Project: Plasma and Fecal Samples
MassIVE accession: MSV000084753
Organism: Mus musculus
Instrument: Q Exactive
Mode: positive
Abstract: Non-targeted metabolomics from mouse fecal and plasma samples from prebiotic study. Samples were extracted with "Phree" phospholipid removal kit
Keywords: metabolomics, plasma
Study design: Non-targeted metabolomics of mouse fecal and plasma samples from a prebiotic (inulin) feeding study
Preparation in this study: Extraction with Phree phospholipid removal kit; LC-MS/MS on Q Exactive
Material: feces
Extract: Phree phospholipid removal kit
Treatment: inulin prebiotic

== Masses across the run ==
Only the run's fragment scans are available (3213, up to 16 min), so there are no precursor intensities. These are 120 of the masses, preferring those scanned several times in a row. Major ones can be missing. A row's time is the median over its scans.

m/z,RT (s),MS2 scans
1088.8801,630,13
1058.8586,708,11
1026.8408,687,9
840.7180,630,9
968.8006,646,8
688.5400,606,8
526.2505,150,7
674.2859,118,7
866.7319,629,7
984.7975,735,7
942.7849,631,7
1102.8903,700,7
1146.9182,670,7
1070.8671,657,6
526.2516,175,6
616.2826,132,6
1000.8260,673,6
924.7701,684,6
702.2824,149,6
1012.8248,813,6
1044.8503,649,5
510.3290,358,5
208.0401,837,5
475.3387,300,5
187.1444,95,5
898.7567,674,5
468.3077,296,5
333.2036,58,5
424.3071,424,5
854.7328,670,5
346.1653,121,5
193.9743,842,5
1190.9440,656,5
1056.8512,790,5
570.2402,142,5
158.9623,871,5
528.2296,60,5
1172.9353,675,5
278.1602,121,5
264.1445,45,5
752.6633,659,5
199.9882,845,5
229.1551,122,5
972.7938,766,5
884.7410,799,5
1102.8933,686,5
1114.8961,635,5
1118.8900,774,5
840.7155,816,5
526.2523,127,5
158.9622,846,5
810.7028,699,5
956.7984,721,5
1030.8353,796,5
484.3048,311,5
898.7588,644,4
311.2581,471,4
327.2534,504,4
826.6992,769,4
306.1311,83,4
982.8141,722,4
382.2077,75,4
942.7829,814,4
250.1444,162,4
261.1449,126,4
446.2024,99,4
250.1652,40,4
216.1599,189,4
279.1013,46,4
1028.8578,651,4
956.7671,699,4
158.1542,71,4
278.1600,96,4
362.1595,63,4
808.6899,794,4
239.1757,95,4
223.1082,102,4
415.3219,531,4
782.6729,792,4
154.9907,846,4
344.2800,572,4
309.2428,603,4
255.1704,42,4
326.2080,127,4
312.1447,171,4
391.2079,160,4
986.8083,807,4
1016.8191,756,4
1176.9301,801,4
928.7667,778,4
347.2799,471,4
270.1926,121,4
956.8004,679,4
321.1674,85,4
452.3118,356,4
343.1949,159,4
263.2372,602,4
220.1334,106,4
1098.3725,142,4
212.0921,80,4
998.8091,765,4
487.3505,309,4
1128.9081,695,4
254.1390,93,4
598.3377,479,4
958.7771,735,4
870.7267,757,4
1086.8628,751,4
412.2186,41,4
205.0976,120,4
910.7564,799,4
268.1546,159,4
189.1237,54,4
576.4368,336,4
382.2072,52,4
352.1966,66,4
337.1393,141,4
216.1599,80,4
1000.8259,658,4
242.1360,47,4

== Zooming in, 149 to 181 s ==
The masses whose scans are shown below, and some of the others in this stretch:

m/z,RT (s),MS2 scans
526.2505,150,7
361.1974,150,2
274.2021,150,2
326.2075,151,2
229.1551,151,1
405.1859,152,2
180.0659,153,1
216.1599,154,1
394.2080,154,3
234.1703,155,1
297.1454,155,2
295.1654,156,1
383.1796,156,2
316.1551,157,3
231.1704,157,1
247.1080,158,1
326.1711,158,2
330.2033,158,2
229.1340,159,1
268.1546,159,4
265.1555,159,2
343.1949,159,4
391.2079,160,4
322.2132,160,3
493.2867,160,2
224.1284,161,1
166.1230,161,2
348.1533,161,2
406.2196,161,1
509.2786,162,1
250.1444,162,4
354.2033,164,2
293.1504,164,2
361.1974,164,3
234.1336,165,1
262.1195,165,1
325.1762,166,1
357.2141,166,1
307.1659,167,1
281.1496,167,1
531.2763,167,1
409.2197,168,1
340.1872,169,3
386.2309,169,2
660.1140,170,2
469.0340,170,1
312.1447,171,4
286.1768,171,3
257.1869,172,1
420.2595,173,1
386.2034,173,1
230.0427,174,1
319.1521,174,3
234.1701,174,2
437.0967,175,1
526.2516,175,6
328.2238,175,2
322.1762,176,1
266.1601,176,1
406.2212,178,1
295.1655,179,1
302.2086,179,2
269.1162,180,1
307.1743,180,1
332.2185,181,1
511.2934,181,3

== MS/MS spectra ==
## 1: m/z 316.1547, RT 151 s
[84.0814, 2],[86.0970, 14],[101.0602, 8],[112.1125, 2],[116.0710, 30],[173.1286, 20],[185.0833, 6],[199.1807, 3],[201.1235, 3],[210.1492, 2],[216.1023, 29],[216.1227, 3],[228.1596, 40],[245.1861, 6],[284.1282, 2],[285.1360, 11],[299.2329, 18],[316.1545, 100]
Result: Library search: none. Tentative formulas, best first: C18H22NO4+, score 0.68. If C18H22NO4+: assigned product ions: 284.1282 C17H18NO3+, 216.1227 C10H18NO4+, 216.1023 C13H14NO2+, 116.0710 C5H10NO2+, 112.1125 C7H14N+, 101.0602 C5H9O2+, 86.0970 C5H12N+, 84.0814 C5H10N+.

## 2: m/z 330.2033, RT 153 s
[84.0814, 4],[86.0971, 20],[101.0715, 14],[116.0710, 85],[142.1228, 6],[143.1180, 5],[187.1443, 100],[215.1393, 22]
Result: Likely formula C15H27N3O5 ([M+H]+, ion C15H28N3O5+). Class: Carboxylic acids and derivatives.
Peaks: 84.0814 = C5H10N+ | 86.0971 = C5H12N+ | 101.0715 = C4H9N2O+ | 116.0710 = C5H10NO2+ | 142.1228 = C8H16NO+ | 143.1180 = C7H15N2O+ | 187.1443 = C9H19N2O2+ | 215.1393 = C10H19N2O3+
Ranked candidates for C15H27N3O5 [M+H]+: Thr-Ile-Pro, CCC(C)C(NC(=O)C(N)C(C)O)C(=O)N1CCCC1C(=O)O 0.17 | Thr-Leu-Pro, CC(C)CC(NC(=O)C(N)C(C)O)C(=O)N1CCCC1C(=O)O 0.09 | not listed 0.74

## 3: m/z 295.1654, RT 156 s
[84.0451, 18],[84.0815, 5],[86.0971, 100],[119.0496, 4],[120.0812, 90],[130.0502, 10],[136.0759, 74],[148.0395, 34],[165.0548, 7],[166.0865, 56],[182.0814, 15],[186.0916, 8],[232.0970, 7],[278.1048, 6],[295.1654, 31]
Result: Likely formula C15H22N2O4 ([M+H]+, ion C15H23N2O4+). Class: Carboxylic acids and derivatives.
Peaks: 84.0451 = C4H6NO+ | 84.0815 = C5H10N+ | 86.0971 = C5H12N+ | 119.0496 = C8H7O+ | 120.0812 = C8H10N+ | 130.0502 = C5H8NO3+ | 136.0759 = C8H10NO+ | 148.0395 = C8H6NO2+ | 165.0548 = C9H9O3+ | 166.0865 = C9H12NO2+ | 182.0814 = C9H12NO3+ | 186.0916 = C12H12NO+ | 232.0970 = C13H14NO3+ | 295.1654 = C15H23N2O4+ (precursor)
Ranked candidates for C15H22N2O4 [M+H]+: H-Leu-Tyr-OH, CC(C)CC(N)C(=O)NC(Cc1ccc(O)cc1)C(=O)O 0.19 | Ile-Tyr, CCC(C)C(N)C(=O)NC(Cc1ccc(O)cc1)C(=O)O 0.06 | not listed 0.75

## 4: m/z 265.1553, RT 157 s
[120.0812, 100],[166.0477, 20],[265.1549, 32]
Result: [M+H]+ of C14H20N2O3; a weak lead is Phenylalanylvaline, CC(C)C(NC(=O)C(N)Cc1ccccc1)C(=O)O or something close to it. Class: Carboxylic acids and derivatives.
Peaks: 120.0812 = C8H10N+ | 265.1549 = C14H21N2O3+ (precursor)

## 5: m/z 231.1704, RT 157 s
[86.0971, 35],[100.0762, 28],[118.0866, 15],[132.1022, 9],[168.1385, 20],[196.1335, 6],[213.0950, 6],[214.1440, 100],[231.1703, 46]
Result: [M+H]+ of C11H22N2O3; a weak lead is 2-(5-aminopentanoylamino)-4-methylpentanoic acid, CC(C)CC(NC(=O)CCCCN)C(=O)O or something close to it. Class: Carboxylic acids and derivatives.
Peaks: 86.0971 = C5H12N+ | 100.0762 = C5H10NO+ | 118.0866 = C5H12NO2+ | 132.1022 = C6H14NO2+ (C5H9NO lost) | 168.1385 = C10H18NO+ (CH5NO2 lost) | 196.1335 = C11H18NO2+ (H2O + NH3 lost) | 214.1440 = C11H20NO3+ (NH3 lost) | 231.1703 = C11H23N2O3+ (precursor)

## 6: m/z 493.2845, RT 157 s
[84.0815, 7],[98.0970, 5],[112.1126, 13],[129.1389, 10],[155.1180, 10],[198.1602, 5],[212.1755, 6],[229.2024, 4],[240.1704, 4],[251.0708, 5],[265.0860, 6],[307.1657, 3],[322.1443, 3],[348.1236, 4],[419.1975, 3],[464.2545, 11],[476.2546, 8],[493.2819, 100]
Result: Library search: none. Tentative formulas, best first: C21H37N10O2S+, score 0.15. Small ions: 129.1389 C7H17N2+, 112.1126 C7H14N+, 98.0970 C6H12N+, 84.0815 C5H10N+.

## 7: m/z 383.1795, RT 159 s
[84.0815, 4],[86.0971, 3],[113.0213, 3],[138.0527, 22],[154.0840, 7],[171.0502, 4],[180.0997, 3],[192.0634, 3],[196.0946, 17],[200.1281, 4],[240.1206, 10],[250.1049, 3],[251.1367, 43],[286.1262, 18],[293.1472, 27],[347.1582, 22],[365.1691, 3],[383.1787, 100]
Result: Likely formula C16H28N2O7 ([M+Na]+, ion C16H28N2NaO7+).
Peaks: 84.0815 = C5H10N+ | 86.0971 = C5H12N+ | 113.0213 = C3H6NaO3+ | 138.0527 = C5H9NNaO2+ | 154.0840 = C6H13NNaO2+ | 171.0502 = C4H11O7+ | 180.0997 = C8H15NNaO2+ | 192.0634 = C8H11NNaO3+ | 196.0946 = C8H15NNaO3+ | 200.1281 = C10H18NO3+ | 240.1206 = C10H19NNaO4+ | 250.1049 = C11H17NNaO4+ | 251.1367 = C11H20N2NaO3+ | 286.1262 = C11H21NNaO6+ (C5H7NO lost) | 293.1472 = C13H22N2NaO4+ (C3H6O3 lost) | 365.1691 = C16H26N2NaO6+ (H2O lost) | 383.1787 = C16H28N2NaO7+ (precursor)

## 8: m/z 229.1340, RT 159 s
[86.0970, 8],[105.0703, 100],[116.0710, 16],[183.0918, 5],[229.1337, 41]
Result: Best ion formula, uncertain: C14H17N2O+.
Peaks: 86.0970 = C5H12N+ | 105.0703 = C8H9+ | 183.0918 = C12H11N2+ (C2H6O lost) | 229.1337 = C14H17N2O+ (precursor)

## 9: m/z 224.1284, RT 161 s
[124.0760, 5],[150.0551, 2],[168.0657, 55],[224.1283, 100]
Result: Ion formula C12H18NO3+; adduct and structure open.
Peaks: 124.0760 = C7H10NO+ | 150.0551 = C8H8NO2+ (C4H10O lost) | 168.0657 = C8H10NO3+ (C4H8 lost) | 224.1283 = C12H18NO3+ (precursor)

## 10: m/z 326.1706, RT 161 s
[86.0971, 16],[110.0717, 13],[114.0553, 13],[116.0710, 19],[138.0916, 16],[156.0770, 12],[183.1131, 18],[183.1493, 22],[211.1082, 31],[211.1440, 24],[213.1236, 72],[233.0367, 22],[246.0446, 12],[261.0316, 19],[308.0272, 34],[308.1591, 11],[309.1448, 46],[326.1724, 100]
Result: Likely formula C15H23N3O5 ([M+H]+, ion C15H24N3O5+).
Peaks: 86.0971 = C5H12N+ | 110.0717 = C5H8N3+ | 114.0553 = C5H8NO2+ | 116.0710 = C5H10NO2+ | 138.0916 = C8H12NO+ | 156.0770 = C6H10N3O2+ | 183.1131 = C9H15N2O2+ | 183.1493 = C10H19N2O+ | 211.1082 = C10H15N2O3+ | 211.1440 = C11H19N2O2+ | 213.1236 = C10H17N2O3+ | 309.1448 = C15H21N2O5+ (NH3 lost) | 326.1724 = C15H24N3O5+ (precursor)

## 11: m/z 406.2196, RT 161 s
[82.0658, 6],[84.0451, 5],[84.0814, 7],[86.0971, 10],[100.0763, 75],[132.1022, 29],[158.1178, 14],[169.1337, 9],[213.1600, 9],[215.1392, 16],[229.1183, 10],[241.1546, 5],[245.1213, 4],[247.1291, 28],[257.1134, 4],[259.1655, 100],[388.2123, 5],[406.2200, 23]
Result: Likely formula C17H31N3O8 ([M+H]+, ion C17H32N3O8+).
Peaks: 82.0658 = C5H8N+ | 84.0451 = C4H6NO+ | 84.0814 = C5H10N+ | 86.0971 = C5H12N+ | 100.0763 = C5H10NO+ | 132.1022 = C6H14NO2+ | 158.1178 = C8H16NO2+ | 169.1337 = C9H17N2O+ | 213.1600 = C11H21N2O2+ | 215.1392 = C10H19N2O3+ | 229.1183 = C10H17N2O4+ | 241.1546 = C12H21N2O3+ | 247.1291 = C10H19N2O5+ | 257.1134 = C11H17N2O5+ | 259.1655 = C12H23N2O4+ | 406.2200 = C17H32N3O8+ (precursor)

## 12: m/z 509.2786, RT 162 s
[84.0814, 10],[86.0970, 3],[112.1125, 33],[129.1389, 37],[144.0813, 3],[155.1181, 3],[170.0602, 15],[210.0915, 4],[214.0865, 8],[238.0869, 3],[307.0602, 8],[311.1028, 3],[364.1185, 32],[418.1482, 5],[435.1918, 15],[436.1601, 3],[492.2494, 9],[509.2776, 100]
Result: Likely formula C28H36N4O5 ([M+H]+, ion C28H37N4O5+).
Peaks: 84.0814 = C5H10N+ | 86.0970 = C5H12N+ | 112.1125 = C7H14N+ | 129.1389 = C7H17N2+ | 144.0813 = C10H10N+ | 155.1181 = C8H15N2O+ | 170.0602 = C11H8NO+ | 210.0915 = C14H12NO+ | 214.0865 = C13H12NO2+ | 238.0869 = C15H12NO2+ | 307.0602 = C18H11O5+ | 311.1028 = C17H15N2O4+ | 364.1185 = C21H18NO5+ | 435.1918 = C25H27N2O5+ (C3H10N2 lost) | 492.2494 = C28H34N3O5+ (NH3 lost) | 509.2776 = C28H37N4O5+ (precursor)

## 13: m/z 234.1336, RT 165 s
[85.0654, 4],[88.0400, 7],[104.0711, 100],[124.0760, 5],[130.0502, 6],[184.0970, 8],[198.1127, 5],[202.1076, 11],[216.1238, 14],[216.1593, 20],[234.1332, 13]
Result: Tentatively Methyl pantothenate, COC(=O)CCNC(=O)C(O)C(C)(C)CO (C10H19NO5, [M+H]+). Class: Carboxylic acids and derivatives.
Peaks: 85.0654 = C5H9O+ | 88.0400 = C3H6NO2+ | 104.0711 = C4H10NO2+ | 124.0760 = C7H10NO+ | 130.0502 = C5H8NO3+ | 184.0970 = C9H14NO3+ | 198.1127 = C10H16NO3+ (2 H2O lost) | 202.1076 = C9H16NO4+ (CH4O lost) | 216.1238 = C10H18NO4+ (H2O lost) | 234.1332 = C10H20NO5+ (precursor)
Ranked candidates for C10H19NO5 [M+H]+: Methyl pantothenate, COC(=O)CCNC(=O)C(O)C(C)(C)CO 0.63 | not listed 0.37

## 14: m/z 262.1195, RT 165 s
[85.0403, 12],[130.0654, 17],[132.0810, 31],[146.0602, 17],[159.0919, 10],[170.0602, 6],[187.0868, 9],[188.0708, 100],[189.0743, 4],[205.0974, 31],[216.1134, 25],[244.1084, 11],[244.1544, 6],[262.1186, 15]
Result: [M+H]+ of C13H15N3O3; a weak lead is Glycyl-tryptophan, NCC(=O)NC(Cc1c[nH]c2ccccc12)C(=O)O or something close to it. Class: Carboxylic acids and derivatives.
Peaks: 85.0403 = C3H5N2O+ | 130.0654 = C9H8N+ | 132.0810 = C9H10N+ | 146.0602 = C9H8NO+ | 159.0919 = C10H11N2+ | 170.0602 = C11H8NO+ (C2H8N2O2 lost) | 187.0868 = C11H11N2O+ (C2H5NO2 lost) | 188.0708 = C11H10NO2+ (C2H6N2O lost) | 205.0974 = C11H13N2O2+ (C2H3NO lost) | 216.1134 = C12H14N3O+ (CH2O2 lost) | 244.1084 = C13H14N3O2+ (H2O lost) | 262.1186 = C13H16N3O3+ (precursor)

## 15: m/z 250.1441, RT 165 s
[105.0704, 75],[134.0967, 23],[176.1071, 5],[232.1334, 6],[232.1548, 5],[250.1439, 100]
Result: Best ion formula, uncertain: C14H20NO3+.
Peaks: 105.0704 = C8H9+ | 134.0967 = C9H12N+ | 176.1071 = C11H14NO+ (C3H6O2 lost) | 232.1334 = C14H18NO2+ (H2O lost) | 250.1439 = C14H20NO3+ (precursor)

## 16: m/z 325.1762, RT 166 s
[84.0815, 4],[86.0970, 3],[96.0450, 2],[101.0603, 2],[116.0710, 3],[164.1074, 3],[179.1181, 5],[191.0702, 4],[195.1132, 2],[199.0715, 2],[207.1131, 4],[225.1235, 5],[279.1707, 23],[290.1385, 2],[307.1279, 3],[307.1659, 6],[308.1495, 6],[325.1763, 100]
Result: Ion formula C16H25N2O5+; adduct and structure open.
Peaks: 84.0815 = C5H10N+ | 86.0970 = C5H12N+ | 96.0450 = C5H6NO+ | 101.0603 = C5H9O2+ | 116.0710 = C5H10NO2+ | 164.1074 = C10H14NO+ | 179.1181 = C10H15N2O+ | 191.0702 = C11H11O3+ | 195.1132 = C10H15N2O2+ | 199.0715 = C8H11N2O4+ | 207.1131 = C11H15N2O2+ | 225.1235 = C11H17N2O3+ | 279.1707 = C15H23N2O3+ (CH2O2 lost) | 290.1385 = C16H20NO4+ (H2O + NH3 lost) | 307.1659 = C16H23N2O4+ (H2O lost) | 308.1495 = C16H22NO5+ (NH3 lost) | 325.1763 = C16H25N2O5+ (precursor)

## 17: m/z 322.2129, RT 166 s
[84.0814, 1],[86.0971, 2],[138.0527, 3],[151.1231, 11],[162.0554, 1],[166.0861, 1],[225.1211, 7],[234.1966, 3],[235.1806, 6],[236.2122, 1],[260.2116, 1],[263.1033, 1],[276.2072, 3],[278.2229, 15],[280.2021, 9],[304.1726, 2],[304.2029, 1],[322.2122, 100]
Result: Best ion formula, uncertain: C17H28N3O3+. A better scan would help confirm this.
Peaks: 84.0814 = C5H10N+ | 86.0971 = C5H12N+ | 151.1231 = C9H15N2+ | 162.0554 = C9H8NO2+ | 166.0861 = C9H12NO2+ | 234.1966 = C14H24N3+ (C3H4O3 lost) | 235.1806 = C14H23N2O+ (C3H5NO2 lost) | 236.2122 = C14H26N3+ (C3H2O3 lost) | 260.2116 = C16H26N3+ (CH2O3 lost) | 276.2072 = C16H26N3O+ (CH2O2 lost) | 278.2229 = C16H28N3O+ (CO2 lost) | 280.2021 = C15H26N3O2+ (C2H2O lost) | 304.2029 = C17H26N3O2+ (H2O lost) | 322.2122 = C17H28N3O3+ (precursor)
Ranked candidates for C17H27N3O3 [M+H]+: CC(=O)NC(CCCCNCCCCc1cccnc1)C(=O)O (in silico) 0.12 | not listed 0.88

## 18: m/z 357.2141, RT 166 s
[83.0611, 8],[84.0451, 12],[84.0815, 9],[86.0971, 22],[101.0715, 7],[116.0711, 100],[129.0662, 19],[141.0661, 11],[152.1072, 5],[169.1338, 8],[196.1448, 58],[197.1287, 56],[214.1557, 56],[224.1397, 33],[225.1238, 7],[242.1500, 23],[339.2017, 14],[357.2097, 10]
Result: Likely formula C16H28N4O5 ([M+H]+, ion C16H29N4O5+). Class: Carboxylic acids and derivatives.
Peaks: 83.0611 = C4H7N2+ | 84.0451 = C4H6NO+ | 84.0815 = C5H10N+ | 86.0971 = C5H12N+ | 101.0715 = C4H9N2O+ | 116.0711 = C5H10NO2+ | 129.0662 = C5H9N2O2+ | 141.0661 = C6H9N2O2+ | 152.1072 = C9H14NO+ | 169.1338 = C9H17N2O+ | 196.1448 = C10H18N3O+ | 197.1287 = C10H17N2O2+ | 214.1557 = C10H20N3O2+ | 224.1397 = C11H18N3O2+ | 225.1238 = C11H17N2O3+ | 242.1500 = C11H20N3O3+
Ranked candidates for C16H28N4O5 [M+H]+: Gln-Leu-Pro, CC(C)CC(NC(=O)C(N)CCC(N)=O)C(=O)N1CCCC1C(=O)O 0.46 | Gln-Ile-Pro, CCC(C)C(NC(=O)C(N)CCC(N)=O)C(=O)N1CCCC1C(=O)O 0.12 | not listed 0.42

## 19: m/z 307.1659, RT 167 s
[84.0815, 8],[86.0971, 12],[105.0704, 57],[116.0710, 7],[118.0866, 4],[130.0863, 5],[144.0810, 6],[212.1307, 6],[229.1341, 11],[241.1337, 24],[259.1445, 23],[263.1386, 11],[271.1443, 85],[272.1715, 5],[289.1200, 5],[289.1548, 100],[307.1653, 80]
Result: Best ion formula, uncertain: C16H23N2O4+.
Peaks: 84.0815 = C5H10N+ | 86.0971 = C5H12N+ | 105.0704 = C8H9+ | 116.0710 = C5H10NO2+ | 118.0866 = C5H12NO2+ | 130.0863 = C6H12NO2+ | 144.0810 = C10H10N+ | 229.1341 = C14H17N2O+ (C2H6O3 lost) | 241.1337 = C15H17N2O+ | 259.1445 = C15H19N2O2+ (CH4O2 lost) | 263.1386 = C14H19N2O3+ (C2H4O lost) | 271.1443 = C16H19N2O2+ (2 H2O lost) | 289.1548 = C16H21N2O3+ (H2O lost) | 307.1653 = C16H23N2O4+ (precursor)

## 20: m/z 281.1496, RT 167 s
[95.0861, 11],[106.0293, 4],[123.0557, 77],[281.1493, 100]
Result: Best ion formula, uncertain: C14H21N2O4+.
Peaks: 95.0861 = C7H11+ | 106.0293 = C6H4NO+ | 123.0557 = C6H7N2O+ | 281.1493 = C14H21N2O4+ (precursor)

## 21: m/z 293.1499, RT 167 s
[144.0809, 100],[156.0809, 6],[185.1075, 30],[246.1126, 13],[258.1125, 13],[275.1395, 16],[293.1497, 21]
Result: Likely formula C15H20N2O4 ([M+H]+, ion C15H21N2O4+).
Peaks: 144.0809 = C10H10N+ | 156.0809 = C11H10N+ | 185.1075 = C12H13N2+ | 246.1126 = C14H16NO3+ (CH5NO lost) | 258.1125 = C15H16NO3+ (H2O + NH3 lost) | 275.1395 = C15H19N2O3+ (H2O lost) | 293.1497 = C15H21N2O4+ (precursor)
Ranked candidates for C15H20N2O4 [M+H]+: 2-[2-(1H-indol-3-yl)ethylamino]oxane-3,4,5-triol, OC1COC(NCCc2c[nH]c3ccccc23)C(O)C1O 0.08 | OCC(O)C(O)C(O)C1NCCc2c1[nH]c1ccccc21 (in silico) 0.08 | not listed 0.84

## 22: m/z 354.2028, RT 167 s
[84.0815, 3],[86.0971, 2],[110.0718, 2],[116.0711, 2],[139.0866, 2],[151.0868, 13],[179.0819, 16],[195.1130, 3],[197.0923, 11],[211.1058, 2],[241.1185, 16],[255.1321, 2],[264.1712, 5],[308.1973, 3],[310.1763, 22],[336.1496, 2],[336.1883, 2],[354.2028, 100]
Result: Best ion formula, uncertain: C17H28N3O5+.
Peaks: 84.0815 = C5H10N+ | 86.0971 = C5H12N+ | 110.0718 = C5H8N3+ | 116.0711 = C5H10NO2+ | 139.0866 = C7H11N2O+ | 151.0868 = C8H11N2O+ | 179.0819 = C9H11N2O2+ | 195.1130 = C10H15N2O2+ | 197.0923 = C9H13N2O3+ | 241.1185 = C11H17N2O4+ | 264.1712 = C14H22N3O2+ (C3H6O3 lost) | 308.1973 = C16H26N3O3+ (CH2O2 lost) | 310.1763 = C15H24N3O4+ (C2H4O lost) | 354.2028 = C17H28N3O5+ (precursor)

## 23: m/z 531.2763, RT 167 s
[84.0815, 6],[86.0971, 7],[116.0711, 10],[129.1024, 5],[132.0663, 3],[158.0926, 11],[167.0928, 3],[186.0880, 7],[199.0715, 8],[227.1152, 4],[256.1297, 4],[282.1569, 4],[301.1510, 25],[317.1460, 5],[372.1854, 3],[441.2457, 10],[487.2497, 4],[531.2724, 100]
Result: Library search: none. Formula: undetermined. Small ions: 158.0926 C6H12N3O2+, 132.0663 C5H10NO3+, 116.0711 C5H10NO2+, 86.0971 C5H12N+, 84.0815 C5H10N+.

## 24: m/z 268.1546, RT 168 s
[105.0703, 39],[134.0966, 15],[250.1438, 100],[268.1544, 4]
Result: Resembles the [M+H]+ spectrum of a known compound (OCC(O)C(O)C(O)C(CO)NCCc1ccccc1, m/z 286.1649); the precursor differs by -H2O. Ion formula C14H22NO4+. Probably water lost: an anhydro form, or an in-source dehydration ion of the same compound; the site is not known. The scaffold is a hypothesis.
Peaks: 105.0703 = C8H9+ | 134.0966 = C9H12N+ | 250.1438 = C14H20NO3+ (H2O lost) | 268.1544 = C14H22NO4+ (precursor)

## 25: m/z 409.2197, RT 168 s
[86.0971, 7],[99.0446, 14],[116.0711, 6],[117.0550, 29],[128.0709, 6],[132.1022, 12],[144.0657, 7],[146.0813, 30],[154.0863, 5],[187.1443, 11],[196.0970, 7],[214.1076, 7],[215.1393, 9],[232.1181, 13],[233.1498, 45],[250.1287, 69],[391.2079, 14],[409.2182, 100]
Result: Likely formula C17H32N2O9 ([M+H]+, ion C17H33N2O9+).
Peaks: 86.0971 = C5H12N+ | 99.0446 = C5H7O2+ | 116.0711 = C5H10NO2+ | 117.0550 = C5H9O3+ | 128.0709 = C6H10NO2+ | 132.1022 = C6H14NO2+ | 144.0657 = C6H10NO3+ | 146.0813 = C6H12NO3+ | 154.0863 = C8H12NO2+ | 187.1443 = C9H19N2O2+ | 196.0970 = C10H14NO3+ | 214.1076 = C10H16NO4+ | 215.1393 = C10H19N2O3+ | 232.1181 = C10H18NO5+ | 233.1498 = C10H21N2O4+ | 250.1287 = C10H20NO6+ | 391.2079 = C17H31N2O8+ (H2O lost) | 409.2182 = C17H33N2O9+ (precursor)

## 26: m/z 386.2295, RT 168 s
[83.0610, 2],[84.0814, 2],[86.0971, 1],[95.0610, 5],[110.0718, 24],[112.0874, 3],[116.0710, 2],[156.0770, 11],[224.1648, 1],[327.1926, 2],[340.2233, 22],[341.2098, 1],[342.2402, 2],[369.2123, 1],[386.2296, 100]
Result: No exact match. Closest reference: a known compound, CCCCCC(C)NC(Cc1cnc[nH]1)C(=O)O ([M+H]+ 254.1863), shifted by +132.0423 (+C5H8O4). Likely C18H31N3O6, observed as [M+H]+. The scaffold is a hypothesis.
Peaks: 83.0610 = C4H7N2+ | 95.0610 = C5H7N2+ | 110.0718 = C5H8N3+ | 112.0874 = C5H10N3+ | 156.0770 = C6H10N3O2+ | 340.2233 = C17H30N3O4+ (CH2O2 lost) | 342.2402 = C17H32N3O4+ (CO2 lost) | 386.2296 = C18H32N3O6+ (precursor)

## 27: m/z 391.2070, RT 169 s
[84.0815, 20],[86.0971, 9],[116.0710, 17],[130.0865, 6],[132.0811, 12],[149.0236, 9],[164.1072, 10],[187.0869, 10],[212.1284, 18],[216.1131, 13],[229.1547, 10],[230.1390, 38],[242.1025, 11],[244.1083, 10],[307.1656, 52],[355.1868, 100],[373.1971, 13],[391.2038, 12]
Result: Likely formula C17H30N2O8 ([M+H]+, ion C17H31N2O8+). Class: Carboxylic acids and derivatives.
Peaks: 84.0815 = C5H10N+ | 86.0971 = C5H12N+ | 116.0710 = C5H10NO2+ | 130.0865 = C6H12NO2+ | 132.0811 = C9H10N+ | 149.0236 = C8H5O3+ | 164.1072 = C10H14NO+ | 187.0869 = C11H11N2O+ | 212.1284 = C11H18NO3+ | 229.1547 = C11H21N2O3+ | 230.1390 = C11H20NO4+ | 242.1025 = C11H16NO5+ | 307.1656 = C16H23N2O4+ | 355.1868 = C17H27N2O6+ (2 H2O lost) | 373.1971 = C17H29N2O7+ (H2O lost) | 391.2038 = C17H31N2O8+ (precursor)
Ranked candidates for C17H30N2O8 [M+H]+: CC(C)CC(NCC(=O)C(O)C(O)C(O)CO)C(=O)N1CCCC1C(=O)O (in silico) 0.15 | not listed 0.85

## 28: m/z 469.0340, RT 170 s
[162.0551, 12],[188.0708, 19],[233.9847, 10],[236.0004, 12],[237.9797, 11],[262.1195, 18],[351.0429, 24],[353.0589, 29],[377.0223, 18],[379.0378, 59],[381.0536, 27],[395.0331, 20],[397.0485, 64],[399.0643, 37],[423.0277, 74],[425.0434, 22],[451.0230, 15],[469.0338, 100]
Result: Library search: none. Formula: undetermined. Losses from the precursor: H2O to 451.0230, CO2 to 425.0434, CH2O2 to 423.0277, C2H2O3 to 395.0331.

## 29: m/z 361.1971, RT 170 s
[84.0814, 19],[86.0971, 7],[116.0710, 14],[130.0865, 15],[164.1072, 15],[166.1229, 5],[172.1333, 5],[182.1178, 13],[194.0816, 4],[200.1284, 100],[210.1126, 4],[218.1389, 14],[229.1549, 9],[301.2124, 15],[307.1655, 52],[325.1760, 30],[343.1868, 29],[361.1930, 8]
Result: Likely formula C16H28N2O7 ([M+H]+, ion C16H29N2O7+). Class: Carboxylic acids and derivatives.
Peaks: 84.0814 = C5H10N+ | 86.0971 = C5H12N+ | 116.0710 = C5H10NO2+ | 130.0865 = C6H12NO2+ | 164.1072 = C10H14NO+ | 166.1229 = C10H16NO+ | 172.1333 = C9H18NO2+ | 182.1178 = C10H16NO2+ | 194.0816 = C10H12NO3+ | 200.1284 = C10H18NO3+ | 210.1126 = C11H16NO3+ | 218.1389 = C10H20NO4+ | 229.1549 = C11H21N2O3+ | 307.1655 = C16H23N2O4+ (3 H2O lost) | 325.1760 = C16H25N2O5+ (2 H2O lost) | 343.1868 = C16H27N2O6+ (H2O lost)

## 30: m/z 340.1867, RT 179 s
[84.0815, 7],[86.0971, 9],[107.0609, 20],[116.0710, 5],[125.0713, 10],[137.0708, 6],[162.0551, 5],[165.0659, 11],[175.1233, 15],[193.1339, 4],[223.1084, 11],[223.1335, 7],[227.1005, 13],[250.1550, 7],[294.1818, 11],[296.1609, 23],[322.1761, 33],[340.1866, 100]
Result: Best ion formula, uncertain: C16H26N3O5+. Another ion of the same compound would help confirm this.
Peaks: 84.0815 = C5H10N+ | 86.0971 = C5H12N+ | 107.0609 = C6H7N2+ | 116.0710 = C5H10NO2+ | 125.0713 = C6H9N2O+ | 137.0708 = C7H9N2O+ | 162.0551 = C9H8NO2+ | 165.0659 = C8H9N2O2+ | 175.1233 = C11H15N2+ | 193.1339 = C11H17N2O+ | 223.1084 = C11H15N2O3+ | 223.1335 = C13H19O3+ | 250.1550 = C13H20N3O2+ (C3H6O3 lost) | 294.1818 = C15H24N3O3+ (CH2O2 lost) | 296.1609 = C14H22N3O4+ (C2H4O lost) | 322.1761 = C16H24N3O4+ (H2O lost) | 340.1866 = C16H26N3O5+ (precursor)

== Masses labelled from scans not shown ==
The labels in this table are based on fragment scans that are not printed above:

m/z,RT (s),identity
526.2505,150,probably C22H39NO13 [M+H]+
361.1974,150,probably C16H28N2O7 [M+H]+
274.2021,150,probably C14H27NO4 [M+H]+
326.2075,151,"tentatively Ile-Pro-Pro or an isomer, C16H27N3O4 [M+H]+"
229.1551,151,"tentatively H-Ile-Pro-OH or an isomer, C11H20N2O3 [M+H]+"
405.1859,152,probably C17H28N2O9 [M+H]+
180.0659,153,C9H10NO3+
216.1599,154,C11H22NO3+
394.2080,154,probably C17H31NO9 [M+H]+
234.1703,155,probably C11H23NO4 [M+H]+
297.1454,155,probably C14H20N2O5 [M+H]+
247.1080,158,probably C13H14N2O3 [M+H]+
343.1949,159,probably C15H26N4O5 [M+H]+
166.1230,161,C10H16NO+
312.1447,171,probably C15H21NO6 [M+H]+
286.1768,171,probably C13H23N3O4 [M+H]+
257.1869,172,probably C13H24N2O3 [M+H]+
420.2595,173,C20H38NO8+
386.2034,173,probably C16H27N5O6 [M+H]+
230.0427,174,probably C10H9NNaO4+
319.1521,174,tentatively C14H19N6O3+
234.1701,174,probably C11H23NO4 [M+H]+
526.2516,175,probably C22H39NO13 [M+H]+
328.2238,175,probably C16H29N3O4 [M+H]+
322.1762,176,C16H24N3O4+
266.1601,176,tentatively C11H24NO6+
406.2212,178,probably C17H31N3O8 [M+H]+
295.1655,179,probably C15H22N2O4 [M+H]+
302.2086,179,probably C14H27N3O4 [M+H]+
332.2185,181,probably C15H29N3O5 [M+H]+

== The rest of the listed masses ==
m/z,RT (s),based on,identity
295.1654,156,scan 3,probably C15H22N2O4 [M+H]+
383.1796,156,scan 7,probably C16H28N2O7 [M+Na]+
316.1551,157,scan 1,unassigned
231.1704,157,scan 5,"tentatively 2-(5-aminopentanoylamino)-4-methylpentanoic acid or an isomer, C11H22N2O3 [M+H]+"
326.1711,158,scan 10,probably C15H23N3O5 [M+H]+
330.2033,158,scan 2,probably C15H27N3O5 [M+H]+
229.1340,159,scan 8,tentatively C14H17N2O+
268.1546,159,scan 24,C14H22NO4+
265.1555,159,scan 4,"tentatively Phenylalanylvaline or an isomer, C14H20N2O3 [M+H]+"
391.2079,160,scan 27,probably C17H30N2O8 [M+H]+
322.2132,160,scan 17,tentatively C17H28N3O3+
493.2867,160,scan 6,unassigned
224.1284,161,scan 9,C12H18NO3+
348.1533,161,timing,probably [M+Na]+ of the molecule that gives 326.1711 (C15H23N3O5)
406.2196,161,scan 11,probably C17H31N3O8 [M+H]+
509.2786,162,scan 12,probably C28H36N4O5 [M+H]+
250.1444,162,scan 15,tentatively C14H20NO3+
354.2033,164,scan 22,tentatively C17H28N3O5+
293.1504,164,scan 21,probably C15H20N2O4 [M+H]+
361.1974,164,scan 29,probably C16H28N2O7 [M+H]+
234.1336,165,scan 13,"tentatively Methyl pantothenate, C10H19NO5 [M+H]+"
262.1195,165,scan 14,"tentatively Glycyl-tryptophan or an isomer, C13H15N3O3 [M+H]+"
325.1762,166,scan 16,C16H25N2O5+
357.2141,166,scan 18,probably C16H28N4O5 [M+H]+
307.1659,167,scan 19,tentatively C16H23N2O4+
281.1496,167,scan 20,tentatively C14H21N2O4+
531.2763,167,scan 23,unassigned
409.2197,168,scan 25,probably C17H32N2O9 [M+H]+
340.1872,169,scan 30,tentatively C16H26N3O5+
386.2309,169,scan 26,probably C18H31N3O6 [M+H]+
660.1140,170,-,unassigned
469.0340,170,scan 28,unassigned
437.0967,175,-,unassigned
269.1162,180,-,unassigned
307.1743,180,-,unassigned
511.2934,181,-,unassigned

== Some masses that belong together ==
- At 158 s, 2 masses probably come from one molecule, C15H23N3O5: 326.1711 [M+H]+ and 348.1533 [M+Na]+.